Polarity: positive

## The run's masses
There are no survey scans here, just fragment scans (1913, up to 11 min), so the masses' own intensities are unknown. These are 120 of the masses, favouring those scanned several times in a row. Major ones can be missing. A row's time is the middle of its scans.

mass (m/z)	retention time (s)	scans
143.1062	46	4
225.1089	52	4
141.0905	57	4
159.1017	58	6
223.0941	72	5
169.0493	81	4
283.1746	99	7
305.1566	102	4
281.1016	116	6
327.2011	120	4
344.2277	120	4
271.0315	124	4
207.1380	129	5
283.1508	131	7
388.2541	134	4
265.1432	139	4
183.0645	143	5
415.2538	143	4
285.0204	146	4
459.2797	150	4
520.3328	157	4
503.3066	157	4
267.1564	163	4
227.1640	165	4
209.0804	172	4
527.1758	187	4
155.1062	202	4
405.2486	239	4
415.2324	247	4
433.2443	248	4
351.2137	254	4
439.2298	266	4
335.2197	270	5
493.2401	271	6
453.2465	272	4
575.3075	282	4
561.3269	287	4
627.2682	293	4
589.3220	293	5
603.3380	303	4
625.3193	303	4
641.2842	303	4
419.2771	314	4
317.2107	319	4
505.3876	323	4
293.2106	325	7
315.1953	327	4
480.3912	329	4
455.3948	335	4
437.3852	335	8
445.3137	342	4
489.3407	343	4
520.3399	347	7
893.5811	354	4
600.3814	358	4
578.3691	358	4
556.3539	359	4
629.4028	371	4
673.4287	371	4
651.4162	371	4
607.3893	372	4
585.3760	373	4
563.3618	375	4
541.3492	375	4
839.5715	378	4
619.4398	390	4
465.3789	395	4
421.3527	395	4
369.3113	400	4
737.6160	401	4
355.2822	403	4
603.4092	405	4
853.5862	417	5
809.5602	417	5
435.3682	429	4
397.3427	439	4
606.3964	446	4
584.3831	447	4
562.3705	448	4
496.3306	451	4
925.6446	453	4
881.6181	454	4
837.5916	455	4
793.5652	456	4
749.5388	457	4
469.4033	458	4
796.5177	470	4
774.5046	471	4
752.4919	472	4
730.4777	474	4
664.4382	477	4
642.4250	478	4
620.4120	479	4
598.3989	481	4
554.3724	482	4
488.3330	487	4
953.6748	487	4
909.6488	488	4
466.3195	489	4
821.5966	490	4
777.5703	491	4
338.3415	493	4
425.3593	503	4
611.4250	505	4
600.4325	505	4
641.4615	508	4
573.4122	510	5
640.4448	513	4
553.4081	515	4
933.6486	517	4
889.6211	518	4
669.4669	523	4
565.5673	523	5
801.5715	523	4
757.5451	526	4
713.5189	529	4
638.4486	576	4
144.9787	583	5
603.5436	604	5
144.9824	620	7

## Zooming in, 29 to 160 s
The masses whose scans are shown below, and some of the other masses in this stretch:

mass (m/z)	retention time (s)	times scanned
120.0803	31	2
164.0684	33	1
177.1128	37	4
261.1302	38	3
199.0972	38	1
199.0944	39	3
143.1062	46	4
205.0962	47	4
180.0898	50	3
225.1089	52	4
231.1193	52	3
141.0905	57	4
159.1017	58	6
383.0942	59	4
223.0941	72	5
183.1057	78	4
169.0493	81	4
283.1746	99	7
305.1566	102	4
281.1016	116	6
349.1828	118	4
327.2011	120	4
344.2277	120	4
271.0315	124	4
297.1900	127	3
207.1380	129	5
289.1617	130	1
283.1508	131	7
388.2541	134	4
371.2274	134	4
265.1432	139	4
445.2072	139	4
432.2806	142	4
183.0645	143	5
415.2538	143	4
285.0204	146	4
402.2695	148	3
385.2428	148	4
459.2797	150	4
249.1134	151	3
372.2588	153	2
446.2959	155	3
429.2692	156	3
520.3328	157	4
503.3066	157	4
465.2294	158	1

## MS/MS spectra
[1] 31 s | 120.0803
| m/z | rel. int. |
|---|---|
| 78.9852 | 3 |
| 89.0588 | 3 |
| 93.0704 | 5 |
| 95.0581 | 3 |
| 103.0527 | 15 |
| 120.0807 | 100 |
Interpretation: Best ion formula, uncertain: C8H10N+.

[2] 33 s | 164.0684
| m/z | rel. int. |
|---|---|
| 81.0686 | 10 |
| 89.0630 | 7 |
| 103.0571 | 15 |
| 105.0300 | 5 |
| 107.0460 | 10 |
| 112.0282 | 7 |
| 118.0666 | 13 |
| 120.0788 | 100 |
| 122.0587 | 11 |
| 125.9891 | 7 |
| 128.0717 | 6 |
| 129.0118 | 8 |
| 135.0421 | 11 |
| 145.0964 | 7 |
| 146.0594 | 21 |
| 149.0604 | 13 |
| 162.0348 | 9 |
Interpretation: Best ion formula, uncertain: C7H11NNaO2+.
Peak formulas, by exact mass: 135.0421 C6H8NaO2+ loss of CH3N | 120.0788 C6H11NNa+ loss of CO2 | 107.0460 C5H8NaO+ loss of C2H3NO | 105.0300 C5H6NaO+ loss of C2H5NO

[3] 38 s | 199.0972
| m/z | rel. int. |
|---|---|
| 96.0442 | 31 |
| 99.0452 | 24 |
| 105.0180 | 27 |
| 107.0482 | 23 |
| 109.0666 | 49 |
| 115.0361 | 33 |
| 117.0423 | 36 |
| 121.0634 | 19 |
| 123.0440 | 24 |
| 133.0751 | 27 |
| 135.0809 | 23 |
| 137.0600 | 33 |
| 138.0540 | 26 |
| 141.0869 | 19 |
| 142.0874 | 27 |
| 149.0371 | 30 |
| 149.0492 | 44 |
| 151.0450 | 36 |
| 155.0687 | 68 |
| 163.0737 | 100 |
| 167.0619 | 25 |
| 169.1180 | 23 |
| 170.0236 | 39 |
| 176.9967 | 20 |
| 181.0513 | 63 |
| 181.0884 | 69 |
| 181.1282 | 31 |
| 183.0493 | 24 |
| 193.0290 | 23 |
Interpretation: Losses from the precursor: CH2O2 + H2O to 135.0809. Small ions: 137.0600 C8H9O2+, 135.0809 C9H11O+, 123.0440 C7H7O2+, 105.0180 C3H5O4+. No confident formula. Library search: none.

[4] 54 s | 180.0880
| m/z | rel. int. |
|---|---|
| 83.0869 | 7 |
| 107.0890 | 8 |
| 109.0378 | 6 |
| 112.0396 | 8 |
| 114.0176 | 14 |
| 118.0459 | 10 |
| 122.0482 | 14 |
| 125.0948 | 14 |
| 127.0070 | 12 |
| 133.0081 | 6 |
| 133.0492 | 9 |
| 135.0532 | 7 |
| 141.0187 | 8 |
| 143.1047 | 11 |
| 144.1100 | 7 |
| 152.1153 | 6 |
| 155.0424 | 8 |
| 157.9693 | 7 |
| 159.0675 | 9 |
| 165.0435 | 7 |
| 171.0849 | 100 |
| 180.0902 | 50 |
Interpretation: Small ions: 112.0396 C5H6NO2+. No confident formula. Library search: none.

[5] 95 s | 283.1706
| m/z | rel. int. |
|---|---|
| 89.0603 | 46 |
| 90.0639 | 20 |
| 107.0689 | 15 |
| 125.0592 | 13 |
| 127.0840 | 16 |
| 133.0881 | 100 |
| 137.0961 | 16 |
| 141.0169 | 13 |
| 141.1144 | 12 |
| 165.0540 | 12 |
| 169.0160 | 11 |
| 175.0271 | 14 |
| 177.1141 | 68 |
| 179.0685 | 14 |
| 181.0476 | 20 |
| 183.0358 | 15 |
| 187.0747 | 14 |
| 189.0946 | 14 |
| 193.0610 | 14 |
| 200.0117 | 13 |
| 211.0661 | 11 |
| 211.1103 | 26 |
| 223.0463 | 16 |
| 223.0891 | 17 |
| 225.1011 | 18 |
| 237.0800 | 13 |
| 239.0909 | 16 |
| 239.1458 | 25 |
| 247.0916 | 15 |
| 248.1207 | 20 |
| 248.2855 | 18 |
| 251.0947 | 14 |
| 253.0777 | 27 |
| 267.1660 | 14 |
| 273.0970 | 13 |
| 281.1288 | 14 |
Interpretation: Small ions: 137.0961 C9H13O+, 89.0603 C4H9O2+. Commonly read as 89.0603 (polyethylene glycol unit), though other structures fit. No confident formula. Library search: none.

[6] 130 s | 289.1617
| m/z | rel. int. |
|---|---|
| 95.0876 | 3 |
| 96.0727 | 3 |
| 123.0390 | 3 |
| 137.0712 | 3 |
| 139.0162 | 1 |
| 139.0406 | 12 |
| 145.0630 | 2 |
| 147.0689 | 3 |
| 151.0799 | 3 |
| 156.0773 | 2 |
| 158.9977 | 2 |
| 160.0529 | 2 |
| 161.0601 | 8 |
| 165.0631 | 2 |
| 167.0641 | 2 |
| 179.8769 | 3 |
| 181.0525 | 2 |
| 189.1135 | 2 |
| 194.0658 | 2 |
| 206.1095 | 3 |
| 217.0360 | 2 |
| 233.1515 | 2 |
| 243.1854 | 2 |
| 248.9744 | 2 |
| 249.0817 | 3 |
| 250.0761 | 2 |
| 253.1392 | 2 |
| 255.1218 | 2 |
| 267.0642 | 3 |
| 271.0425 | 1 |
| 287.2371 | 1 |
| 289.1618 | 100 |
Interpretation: Losses from the precursor: 2 H2O to 253.1392. No confident formula. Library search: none.

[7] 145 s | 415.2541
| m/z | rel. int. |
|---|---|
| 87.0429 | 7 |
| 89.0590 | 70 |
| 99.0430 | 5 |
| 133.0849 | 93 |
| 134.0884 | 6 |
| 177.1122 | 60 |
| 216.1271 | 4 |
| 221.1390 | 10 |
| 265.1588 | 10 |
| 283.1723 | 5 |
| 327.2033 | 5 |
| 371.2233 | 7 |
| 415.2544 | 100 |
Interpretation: [M+H]+, C18H38O10, OCCOCCOCCOCCOCCOCCOCCOCCOCCO, Nonaethylene glycol [level 2].
Peak formulas, by exact mass: 415.2544 precursor | 221.1390 C10H21O5+ | 133.0849 C6H13O3+ | 89.0590 C4H9O2+

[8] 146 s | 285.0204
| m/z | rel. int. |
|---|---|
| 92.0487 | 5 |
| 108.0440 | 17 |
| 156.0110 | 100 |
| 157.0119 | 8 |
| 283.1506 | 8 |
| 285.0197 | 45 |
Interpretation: Best structure, with high confidence: Sulfachloropyridazine, Nc1ccc(S(=O)(=O)Nc2ccc(Cl)nn2)cc1 (C10H9ClN4O2S, [M+H]+). Likely class: Benzene and substituted derivatives.
Structure candidates for C10H9ClN4O2S [M+H]+, most likely first: Sulfachloropyridazine, Nc1ccc(S(=O)(=O)Nc2ccc(Cl)nn2)cc1: 0.91 | Sulfaclozine, Nc1ccc(S(=O)(=O)Nc2cncc(Cl)n2)cc1: 0.04 | none of these: 0.05
Peak formulas, by exact mass: 285.0197 precursor | 156.0110 C6H6NO2S+ | 108.0440 C6H6NO+ | 92.0487 C6H6N+

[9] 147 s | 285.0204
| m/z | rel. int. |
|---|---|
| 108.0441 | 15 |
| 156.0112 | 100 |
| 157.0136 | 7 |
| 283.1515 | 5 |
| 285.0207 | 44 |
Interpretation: Best structure, with high confidence: Sulfachloropyridazine, Nc1ccc(S(=O)(=O)Nc2ccc(Cl)nn2)cc1 (C10H9ClN4O2S, [M+H]+). Likely class: Benzene and substituted derivatives.
Structure candidates for C10H9ClN4O2S [M+H]+, most likely first: Sulfachloropyridazine, Nc1ccc(S(=O)(=O)Nc2ccc(Cl)nn2)cc1: 0.91 | Sulfaclozine, Nc1ccc(S(=O)(=O)Nc2cncc(Cl)n2)cc1: 0.04 | none of these: 0.05
Peak formulas, by exact mass: 285.0207 precursor | 156.0112 C6H6NO2S+ | 108.0441 C6H6NO+

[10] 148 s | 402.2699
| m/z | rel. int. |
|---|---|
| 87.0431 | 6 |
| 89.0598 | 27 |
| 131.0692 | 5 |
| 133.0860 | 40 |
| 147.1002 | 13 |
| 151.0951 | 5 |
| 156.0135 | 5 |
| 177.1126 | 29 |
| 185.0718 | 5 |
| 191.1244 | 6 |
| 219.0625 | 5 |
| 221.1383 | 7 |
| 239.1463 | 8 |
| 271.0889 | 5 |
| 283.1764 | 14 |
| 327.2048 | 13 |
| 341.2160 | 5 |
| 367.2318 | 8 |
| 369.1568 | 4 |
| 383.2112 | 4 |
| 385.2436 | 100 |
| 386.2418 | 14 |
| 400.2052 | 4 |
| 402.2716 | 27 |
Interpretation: C17H40NO9+; most likely C17H36O9 as [M+NH4]+. No structure assigned. Likely class: Organooxygen compounds.
Structure candidates for C17H36O9 [M+NH4]+, most likely first: CC(O)COCCOCCOCCOCCOCCOCCOCCO: 0.15 | COCCOCCOCCOCCOCCOCCOCCOCCO: 0.10 | OCCCOCCOCCOCCOCCOCCOCCOCCO (in silico): 0.09 | none of these: 0.66
Peak formulas, by exact mass: 402.2716 precursor | 385.2436 C17H37O9+ loss of NH3 | 367.2318 C17H35O8+ loss of H2O + NH3 | 341.2160 C15H33O8+ loss of C2H7NO | 283.1764 C15H25NO4+• | 221.1383 C10H21O5+ | 156.0135 C2H6NO7+ | 133.0860 C6H13O3+ | 131.0692 C6H11O3+ | 89.0598 C4H9O2+ | 87.0431 C4H7O2+

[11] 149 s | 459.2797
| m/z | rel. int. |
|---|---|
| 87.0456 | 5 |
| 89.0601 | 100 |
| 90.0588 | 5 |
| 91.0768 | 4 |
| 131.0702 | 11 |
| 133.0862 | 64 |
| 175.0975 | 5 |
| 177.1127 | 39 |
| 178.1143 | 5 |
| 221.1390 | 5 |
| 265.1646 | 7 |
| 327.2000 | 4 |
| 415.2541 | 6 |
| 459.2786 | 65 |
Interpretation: C20H42O11, [M+H]+: decaethylene glycol or an isomer (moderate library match). OCCOCCOCCOCCOCCOCCOCCOCCOCCOCCO. Compound class: Organic oxygen compounds / Organooxygen compounds.
Peak formulas, by exact mass: 459.2786 precursor | 415.2541 C18H39O10+ loss of C2H4O | 327.2000 C14H31O8+ | 265.1646 C12H25O6+ | 221.1390 C10H21O5+ | 133.0862 C6H13O3+ | 131.0702 C6H11O3+ | 89.0601 C4H9O2+

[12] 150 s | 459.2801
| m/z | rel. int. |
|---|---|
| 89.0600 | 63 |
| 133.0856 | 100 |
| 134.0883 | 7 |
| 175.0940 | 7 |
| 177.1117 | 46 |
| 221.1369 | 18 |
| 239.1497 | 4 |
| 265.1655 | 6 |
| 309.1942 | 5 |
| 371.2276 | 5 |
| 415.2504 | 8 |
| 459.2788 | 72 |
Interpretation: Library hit: decaethylene glycol; C20H42O11; [M+H]+; OCCOCCOCCOCCOCCOCCOCCOCCOCCOCCO. Regioisomers cannot be ruled out by MS2.
Peak formulas, by exact mass: 459.2788 precursor | 371.2276 C16H35O9+ loss of C4H8O2 | 265.1655 C12H25O6+ | 239.1497 C10H23O6+ | 133.0856 C6H13O3+ | 89.0600 C4H9O2+

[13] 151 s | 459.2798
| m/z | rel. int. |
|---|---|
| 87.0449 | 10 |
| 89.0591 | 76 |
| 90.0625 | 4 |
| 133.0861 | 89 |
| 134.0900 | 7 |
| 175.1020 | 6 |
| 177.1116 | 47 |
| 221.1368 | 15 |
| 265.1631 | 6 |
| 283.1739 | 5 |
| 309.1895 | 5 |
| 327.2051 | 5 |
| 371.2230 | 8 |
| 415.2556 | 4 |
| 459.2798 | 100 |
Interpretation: Formula C20H42O11, ion [M+H]+. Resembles decaethylene glycol (O(CCO)CCOCCOCCOCCOCCOCCOCCOCCOCCO) but not peak for peak; possibly an isomer.
Peak formulas, by exact mass: 459.2798 precursor | 309.1895 C14H29O7+ | 283.1739 C12H27O7+ | 265.1631 C12H25O6+ | 133.0861 C6H13O3+ | 89.0591 C4H9O2+ | 87.0449 C4H7O2+

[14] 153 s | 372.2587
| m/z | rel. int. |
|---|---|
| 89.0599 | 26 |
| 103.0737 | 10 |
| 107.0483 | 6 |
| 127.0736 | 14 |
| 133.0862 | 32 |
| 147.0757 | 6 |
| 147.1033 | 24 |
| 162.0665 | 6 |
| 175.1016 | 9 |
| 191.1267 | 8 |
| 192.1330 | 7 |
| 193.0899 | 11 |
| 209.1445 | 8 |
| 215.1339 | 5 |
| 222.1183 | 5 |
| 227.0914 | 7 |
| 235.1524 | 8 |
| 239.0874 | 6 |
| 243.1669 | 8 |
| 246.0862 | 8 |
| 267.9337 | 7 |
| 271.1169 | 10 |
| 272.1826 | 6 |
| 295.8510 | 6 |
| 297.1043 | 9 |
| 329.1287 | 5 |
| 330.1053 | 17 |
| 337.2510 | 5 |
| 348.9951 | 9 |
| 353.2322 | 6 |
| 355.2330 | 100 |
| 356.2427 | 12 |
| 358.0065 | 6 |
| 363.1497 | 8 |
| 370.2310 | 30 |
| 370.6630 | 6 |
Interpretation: Composition C16H38NO8+; not identified further. Likely class: Organooxygen compounds. This scan alone may not settle the call.
Peak formulas, by exact mass: 355.2330 C16H35O8+ loss of NH3 | 191.1267 C9H19O4+ | 133.0862 C6H13O3+ | 107.0483 C7H7O+ | 89.0599 C4H9O2+

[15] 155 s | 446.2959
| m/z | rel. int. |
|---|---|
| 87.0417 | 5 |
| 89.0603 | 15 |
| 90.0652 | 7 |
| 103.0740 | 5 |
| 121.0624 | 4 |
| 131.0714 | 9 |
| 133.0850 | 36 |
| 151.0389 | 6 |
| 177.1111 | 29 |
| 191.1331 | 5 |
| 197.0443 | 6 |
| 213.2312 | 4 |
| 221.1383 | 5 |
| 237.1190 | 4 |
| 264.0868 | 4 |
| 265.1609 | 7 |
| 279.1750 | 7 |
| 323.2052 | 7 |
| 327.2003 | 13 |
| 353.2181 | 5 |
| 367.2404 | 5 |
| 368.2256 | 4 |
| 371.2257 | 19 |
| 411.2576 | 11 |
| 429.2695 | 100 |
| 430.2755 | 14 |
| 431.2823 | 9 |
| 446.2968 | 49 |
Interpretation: Composition C19H44NO10+; not identified further. Another ion of the same compound would help confirm this.
Peak formulas, by exact mass: 446.2968 precursor | 429.2695 C19H41O10+ loss of NH3 | 411.2576 C19H39O9+ loss of H2O + NH3 | 371.2257 C16H35O9+ loss of C3H9NO | 353.2181 C16H33O8+ | 327.2003 C14H31O8+ | 221.1383 C10H21O5+ | 197.0443 C9H9O5+ | 151.0389 C8H7O3+ | 133.0850 C6H13O3+ | 89.0603 C4H9O2+

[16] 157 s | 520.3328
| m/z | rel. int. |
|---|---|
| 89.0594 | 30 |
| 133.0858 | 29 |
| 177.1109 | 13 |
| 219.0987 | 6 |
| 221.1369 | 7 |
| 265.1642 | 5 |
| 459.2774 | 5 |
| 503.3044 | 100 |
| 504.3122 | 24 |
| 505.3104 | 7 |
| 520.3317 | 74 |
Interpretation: Likely undecaethylene glycol, OCCOCCOCCOCCOCCOCCOCCOCCOCCOCCOCCO (C22H46O12, [M+NH4]+).
Structure candidates for C22H46O12 [M+NH4]+, most likely first: undecaethylene glycol, OCCOCCOCCOCCOCCOCCOCCOCCOCCOCCOCCO: 0.86 | none of these: 0.14
Peak formulas, by exact mass: 520.3317 precursor | 503.3044 C22H47O12+ loss of NH3 | 459.2774 C20H43O11+ loss of C2H7NO | 265.1642 C12H25O6+ | 133.0858 C6H13O3+ | 89.0594 C4H9O2+

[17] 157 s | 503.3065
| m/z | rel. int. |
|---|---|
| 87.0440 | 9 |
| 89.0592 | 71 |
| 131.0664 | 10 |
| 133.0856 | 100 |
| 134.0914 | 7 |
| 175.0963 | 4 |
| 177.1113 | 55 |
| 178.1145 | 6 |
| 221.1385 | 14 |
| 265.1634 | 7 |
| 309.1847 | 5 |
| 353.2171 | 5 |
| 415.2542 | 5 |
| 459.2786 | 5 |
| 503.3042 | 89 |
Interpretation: Appears at about the same time as scan 16, and the two masses fit one molecule, C22H46O12, as [M+NH4]+ there and [M+H]+ here. [M+H]+ of C22H46O12. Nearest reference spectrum undecaethylene glycol, OCCOCCOCCOCCOCCOCCOCCOCCOCCOCCOCCO; the fit is partial, so an isomer is as likely.
Peak formulas, by exact mass: 503.3042 precursor | 265.1634 C12H25O6+ | 221.1385 C10H21O5+ | 175.0963 C8H15O4+ | 133.0856 C6H13O3+ | 89.0592 C4H9O2+ | 87.0440 C4H7O2+

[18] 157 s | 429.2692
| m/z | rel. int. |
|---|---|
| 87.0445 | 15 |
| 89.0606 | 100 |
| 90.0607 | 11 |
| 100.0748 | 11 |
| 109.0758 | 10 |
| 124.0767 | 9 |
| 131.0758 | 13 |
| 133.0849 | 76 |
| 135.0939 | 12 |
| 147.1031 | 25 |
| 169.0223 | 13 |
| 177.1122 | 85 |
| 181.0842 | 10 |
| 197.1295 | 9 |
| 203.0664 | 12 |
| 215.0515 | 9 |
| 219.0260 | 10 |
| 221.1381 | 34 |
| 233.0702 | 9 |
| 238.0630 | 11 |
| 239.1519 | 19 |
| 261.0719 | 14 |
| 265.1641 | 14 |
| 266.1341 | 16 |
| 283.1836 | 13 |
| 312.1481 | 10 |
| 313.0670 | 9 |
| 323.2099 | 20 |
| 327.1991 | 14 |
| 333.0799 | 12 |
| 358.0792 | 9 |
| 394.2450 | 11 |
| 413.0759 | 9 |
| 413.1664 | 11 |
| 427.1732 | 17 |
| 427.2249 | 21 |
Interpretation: Composition C19H41O10+; not identified further.
Peak formulas, by exact mass: 265.1641 C12H25O6+ | 221.1381 C10H21O5+ | 133.0849 C6H13O3+ | 89.0606 C4H9O2+ | 87.0445 C4H7O2+

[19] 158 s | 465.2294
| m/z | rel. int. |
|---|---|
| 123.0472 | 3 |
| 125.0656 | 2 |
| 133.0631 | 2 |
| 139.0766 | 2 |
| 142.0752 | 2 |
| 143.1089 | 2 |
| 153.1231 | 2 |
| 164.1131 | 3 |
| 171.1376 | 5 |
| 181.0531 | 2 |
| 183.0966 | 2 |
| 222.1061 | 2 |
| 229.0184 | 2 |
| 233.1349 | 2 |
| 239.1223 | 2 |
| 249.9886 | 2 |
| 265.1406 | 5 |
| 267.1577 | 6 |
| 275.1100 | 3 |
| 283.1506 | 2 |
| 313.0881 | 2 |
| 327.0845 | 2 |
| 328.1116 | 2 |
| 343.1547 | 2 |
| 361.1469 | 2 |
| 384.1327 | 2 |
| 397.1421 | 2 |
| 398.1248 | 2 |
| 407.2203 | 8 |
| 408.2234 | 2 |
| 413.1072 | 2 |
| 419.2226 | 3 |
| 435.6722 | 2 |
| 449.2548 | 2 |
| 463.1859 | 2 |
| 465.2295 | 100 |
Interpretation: Losses from the precursor: CH2O2 to 419.2226. Small ions: 171.1376 C10H19O2+. No confident formula. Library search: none.

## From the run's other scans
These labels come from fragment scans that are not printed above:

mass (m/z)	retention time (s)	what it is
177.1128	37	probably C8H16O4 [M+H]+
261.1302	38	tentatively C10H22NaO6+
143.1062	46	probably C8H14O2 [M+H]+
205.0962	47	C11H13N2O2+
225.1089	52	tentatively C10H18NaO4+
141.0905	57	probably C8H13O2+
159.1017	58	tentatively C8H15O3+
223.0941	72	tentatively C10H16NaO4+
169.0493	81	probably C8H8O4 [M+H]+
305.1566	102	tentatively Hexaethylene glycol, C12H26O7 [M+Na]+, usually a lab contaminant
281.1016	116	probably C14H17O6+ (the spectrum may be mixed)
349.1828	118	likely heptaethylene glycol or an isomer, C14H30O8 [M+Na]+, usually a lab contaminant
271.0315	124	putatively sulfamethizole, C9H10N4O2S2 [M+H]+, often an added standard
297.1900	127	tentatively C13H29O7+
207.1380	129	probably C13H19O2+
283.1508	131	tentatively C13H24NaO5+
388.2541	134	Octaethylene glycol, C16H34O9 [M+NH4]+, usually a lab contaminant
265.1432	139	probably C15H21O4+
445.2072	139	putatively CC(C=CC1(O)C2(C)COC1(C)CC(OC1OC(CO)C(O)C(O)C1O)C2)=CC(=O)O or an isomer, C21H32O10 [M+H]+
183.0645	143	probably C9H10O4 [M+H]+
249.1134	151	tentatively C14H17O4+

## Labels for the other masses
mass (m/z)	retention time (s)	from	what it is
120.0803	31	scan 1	tentatively C8H10N+
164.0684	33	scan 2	tentatively C7H11NNaO2+
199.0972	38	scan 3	unknown
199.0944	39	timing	probably [M+Na]+ of the molecule that gives 177.1128 (C8H16O4)
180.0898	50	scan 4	unknown
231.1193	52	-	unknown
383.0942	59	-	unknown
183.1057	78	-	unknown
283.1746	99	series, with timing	probably [M+H]+ of the molecule that gives 305.1566 (tentatively Hexaethylene glycol), usually a lab contaminant
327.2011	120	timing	probably [M+H]+ of the molecule that gives 349.1828 (likely heptaethylene glycol or an isomer), usually a lab contaminant
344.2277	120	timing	probably [M+NH4]+ of the molecule that gives 349.1828 (likely heptaethylene glycol or an isomer), usually a lab contaminant
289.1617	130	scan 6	unknown
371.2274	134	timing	probably [M+H]+ of the molecule that gives 388.2541 (Octaethylene glycol), usually a lab contaminant
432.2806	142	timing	probably [M+NH4]+ of the molecule that gives 415.2538 (putatively Nonaethylene glycol), usually a lab contaminant
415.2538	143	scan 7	putatively Nonaethylene glycol, C18H38O10 [M+H]+, usually a lab contaminant
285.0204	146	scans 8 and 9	Sulfachloropyridazine, C10H9ClN4O2S [M+H]+, often an added standard
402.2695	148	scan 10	probably C17H36O9 [M+NH4]+, in a PEG-type series, so probably a contaminant
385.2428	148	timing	probably [M+H]+ of the molecule that gives 402.2695 (C17H36O9), in a PEG-type series, so probably a contaminant
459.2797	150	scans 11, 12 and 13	putatively decaethylene glycol, C20H42O11 [M+H]+, usually a lab contaminant
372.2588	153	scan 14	probably C16H38NO8+
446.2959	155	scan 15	probably C19H44NO10+, in a PEG-type series, so probably a contaminant
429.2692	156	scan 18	C19H41O10+
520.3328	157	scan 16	likely undecaethylene glycol, C22H46O12 [M+NH4]+, usually a lab contaminant
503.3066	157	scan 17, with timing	probably [M+H]+ of the molecule that gives 520.3328 (likely undecaethylene glycol), usually a lab contaminant
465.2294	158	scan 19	unknown

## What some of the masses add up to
- At 37 s, 2 masses probably come from one molecule, C8H16O4: 177.1128 [M+H]+ and 199.0944 [M+Na]+.
- At 102 s, 2 masses probably come from one molecule, tentatively Hexaethylene glycol (C12H26O7), usually a lab contaminant: 305.1566 [M+Na]+ and 283.1746 [M+H]+.
- At 118 s, 3 masses probably come from one molecule, likely heptaethylene glycol or an isomer (C14H30O8), usually a lab contaminant: 349.1828 [M+Na]+, 327.2011 [M+H]+ and 344.2277 [M+NH4]+.
- At 134 s, 2 masses probably come from one molecule, Octaethylene glycol (C16H34O9), usually a lab contaminant: 388.2541 [M+NH4]+ and 371.2274 [M+H]+.
- At 143 s, 2 masses probably come from one molecule, putatively Nonaethylene glycol (C18H38O10), usually a lab contaminant: 415.2538 [M+H]+ and 432.2806 [M+NH4]+.
- At 148 s, 2 masses probably come from one molecule, C17H36O9, in a PEG-type series, so probably a contaminant: 402.2695 [M+NH4]+ and 385.2428 [M+H]+.
- At 157 s, 2 masses probably come from one molecule, likely undecaethylene glycol (C22H46O12), usually a lab contaminant: 520.3328 [M+NH4]+ and 503.3066 [M+H]+.